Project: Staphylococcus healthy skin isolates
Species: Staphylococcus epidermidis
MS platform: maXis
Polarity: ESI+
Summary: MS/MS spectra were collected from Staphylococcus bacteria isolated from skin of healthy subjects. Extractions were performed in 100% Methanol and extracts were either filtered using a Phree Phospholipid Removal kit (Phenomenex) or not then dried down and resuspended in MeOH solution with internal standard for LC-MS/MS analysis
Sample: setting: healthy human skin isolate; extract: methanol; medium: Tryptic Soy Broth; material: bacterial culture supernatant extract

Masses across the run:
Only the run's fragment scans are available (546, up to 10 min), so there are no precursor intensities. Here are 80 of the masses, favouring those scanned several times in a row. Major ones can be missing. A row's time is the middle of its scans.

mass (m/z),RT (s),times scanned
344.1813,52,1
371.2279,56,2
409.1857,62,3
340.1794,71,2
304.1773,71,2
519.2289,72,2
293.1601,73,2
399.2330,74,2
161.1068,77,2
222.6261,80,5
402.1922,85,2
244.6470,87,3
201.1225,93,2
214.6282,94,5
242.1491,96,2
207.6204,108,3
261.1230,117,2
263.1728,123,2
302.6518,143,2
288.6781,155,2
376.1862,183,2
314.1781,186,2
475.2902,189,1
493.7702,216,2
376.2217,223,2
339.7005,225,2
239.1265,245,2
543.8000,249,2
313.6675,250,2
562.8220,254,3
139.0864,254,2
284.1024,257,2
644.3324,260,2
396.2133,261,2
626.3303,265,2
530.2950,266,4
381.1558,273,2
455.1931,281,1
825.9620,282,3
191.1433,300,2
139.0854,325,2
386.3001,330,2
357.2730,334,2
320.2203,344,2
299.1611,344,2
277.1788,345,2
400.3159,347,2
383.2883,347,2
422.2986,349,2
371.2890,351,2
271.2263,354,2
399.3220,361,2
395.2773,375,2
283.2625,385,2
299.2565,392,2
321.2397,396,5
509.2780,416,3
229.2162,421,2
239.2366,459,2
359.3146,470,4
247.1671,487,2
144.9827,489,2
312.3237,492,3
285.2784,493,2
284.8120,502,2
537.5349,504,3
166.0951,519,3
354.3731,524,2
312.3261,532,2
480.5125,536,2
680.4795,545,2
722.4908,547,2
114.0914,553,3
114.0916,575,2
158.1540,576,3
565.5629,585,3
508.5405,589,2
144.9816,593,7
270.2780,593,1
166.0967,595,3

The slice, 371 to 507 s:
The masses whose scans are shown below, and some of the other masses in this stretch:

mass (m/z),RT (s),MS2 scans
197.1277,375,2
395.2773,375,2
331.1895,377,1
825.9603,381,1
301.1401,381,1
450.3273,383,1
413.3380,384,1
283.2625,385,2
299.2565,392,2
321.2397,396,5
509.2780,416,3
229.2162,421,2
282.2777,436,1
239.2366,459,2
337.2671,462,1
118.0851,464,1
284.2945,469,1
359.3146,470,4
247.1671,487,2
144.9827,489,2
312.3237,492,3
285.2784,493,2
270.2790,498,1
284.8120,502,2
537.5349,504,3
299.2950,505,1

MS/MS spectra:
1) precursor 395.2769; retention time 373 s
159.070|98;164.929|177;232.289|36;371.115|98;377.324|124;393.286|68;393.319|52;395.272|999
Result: Best ion formula, uncertain: C21H40NaO5+. Another ion of the same compound would help confirm this.

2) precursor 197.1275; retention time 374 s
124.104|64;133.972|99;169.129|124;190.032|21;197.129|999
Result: The ion is C10H17N2O2+. A better scan would help confirm this.

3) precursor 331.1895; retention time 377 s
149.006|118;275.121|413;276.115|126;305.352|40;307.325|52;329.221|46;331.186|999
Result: Best ion formula, uncertain: C20H27O4+. A better scan would help confirm this.

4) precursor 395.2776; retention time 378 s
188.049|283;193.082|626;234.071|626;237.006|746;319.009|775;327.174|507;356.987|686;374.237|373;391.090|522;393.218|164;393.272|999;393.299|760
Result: Best ion formula, uncertain: C21H40NaO5+. Another ion of the same compound would help confirm this.

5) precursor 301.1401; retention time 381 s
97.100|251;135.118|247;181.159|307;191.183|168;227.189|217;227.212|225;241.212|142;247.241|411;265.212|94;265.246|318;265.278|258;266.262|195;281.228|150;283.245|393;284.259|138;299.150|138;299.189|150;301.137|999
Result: Best ion formula, uncertain: C16H22NaO4+. A better scan would help confirm this. Much of the strong signal is not assigned to this ion.

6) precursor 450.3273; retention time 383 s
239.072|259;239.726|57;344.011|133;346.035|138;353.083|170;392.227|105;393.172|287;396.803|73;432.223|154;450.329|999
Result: Best ion formula, uncertain: C23H45N3NaO4+. Another ion of the same compound would help confirm this.

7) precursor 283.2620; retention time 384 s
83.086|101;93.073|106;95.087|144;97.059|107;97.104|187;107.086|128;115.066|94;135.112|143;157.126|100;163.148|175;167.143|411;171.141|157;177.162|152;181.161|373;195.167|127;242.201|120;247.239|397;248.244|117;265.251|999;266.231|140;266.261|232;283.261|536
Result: The ion is C18H35O2+.

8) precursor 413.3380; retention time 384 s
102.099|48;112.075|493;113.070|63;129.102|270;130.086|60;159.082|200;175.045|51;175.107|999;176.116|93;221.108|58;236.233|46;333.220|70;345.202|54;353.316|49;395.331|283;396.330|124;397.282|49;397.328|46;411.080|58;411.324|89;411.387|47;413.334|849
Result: Ion C23H45N2O4+, likely [M+H]+ of C23H44N2O4; structure open.
Assigned peaks: 413.334 = C23H45N2O4+ precursor; 395.331 = C23H43N2O3+ (loss of H2O); 353.316 = C21H41N2O2+ (loss of C2H4O2); 175.107 = C7H15N2O3+; 159.082 = C11H11O+; 130.086 = C6H12NO2+; 129.102 = C6H13N2O+; 113.070 = C5H9N2O+; 112.075 = C6H10NO+
Chance of each structure for C23H44N2O4 [M+H]+: CCCCCCCCCCCCCCCC(=O)NC(CCCNC(C)=O)C(=O)O (in silico) 18%; CCCCCCCCCCCCCCCC(=O)NCCCC(NC(C)=O)C(=O)O 12%; other 70%

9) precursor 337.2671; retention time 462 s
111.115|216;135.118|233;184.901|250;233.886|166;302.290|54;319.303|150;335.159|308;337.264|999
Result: Fragments with one fitting formula: 135.118 C10H15+, 111.115 C8H15+.

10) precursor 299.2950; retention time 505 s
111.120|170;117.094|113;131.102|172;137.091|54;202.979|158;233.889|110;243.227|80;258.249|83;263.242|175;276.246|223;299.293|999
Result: Best ion formula, uncertain: C19H39O2+.

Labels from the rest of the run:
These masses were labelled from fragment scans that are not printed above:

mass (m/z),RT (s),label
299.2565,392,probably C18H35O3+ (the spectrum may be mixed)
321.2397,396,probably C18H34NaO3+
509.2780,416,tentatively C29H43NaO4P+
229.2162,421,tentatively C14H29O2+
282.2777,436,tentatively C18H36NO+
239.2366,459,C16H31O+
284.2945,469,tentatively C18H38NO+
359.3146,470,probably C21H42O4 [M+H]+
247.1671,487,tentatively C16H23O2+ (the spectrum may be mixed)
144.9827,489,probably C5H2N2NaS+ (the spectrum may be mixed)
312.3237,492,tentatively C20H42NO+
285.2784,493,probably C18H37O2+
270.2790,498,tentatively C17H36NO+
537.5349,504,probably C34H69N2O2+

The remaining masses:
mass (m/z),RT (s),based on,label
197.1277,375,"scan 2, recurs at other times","probably C10H17N2O2+ (perhaps background, or a peak's tail)"
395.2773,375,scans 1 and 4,tentatively C21H40NaO5+
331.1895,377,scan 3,tentatively C20H27O4+
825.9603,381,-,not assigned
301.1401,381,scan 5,tentatively C16H22NaO4+ (the spectrum may be mixed)
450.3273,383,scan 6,tentatively C23H45N3NaO4+
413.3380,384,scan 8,probably C23H44N2O4 [M+H]+
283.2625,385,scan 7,probably C18H35O2+
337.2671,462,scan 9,not assigned
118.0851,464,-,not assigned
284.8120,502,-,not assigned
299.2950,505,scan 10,tentatively C19H39O2+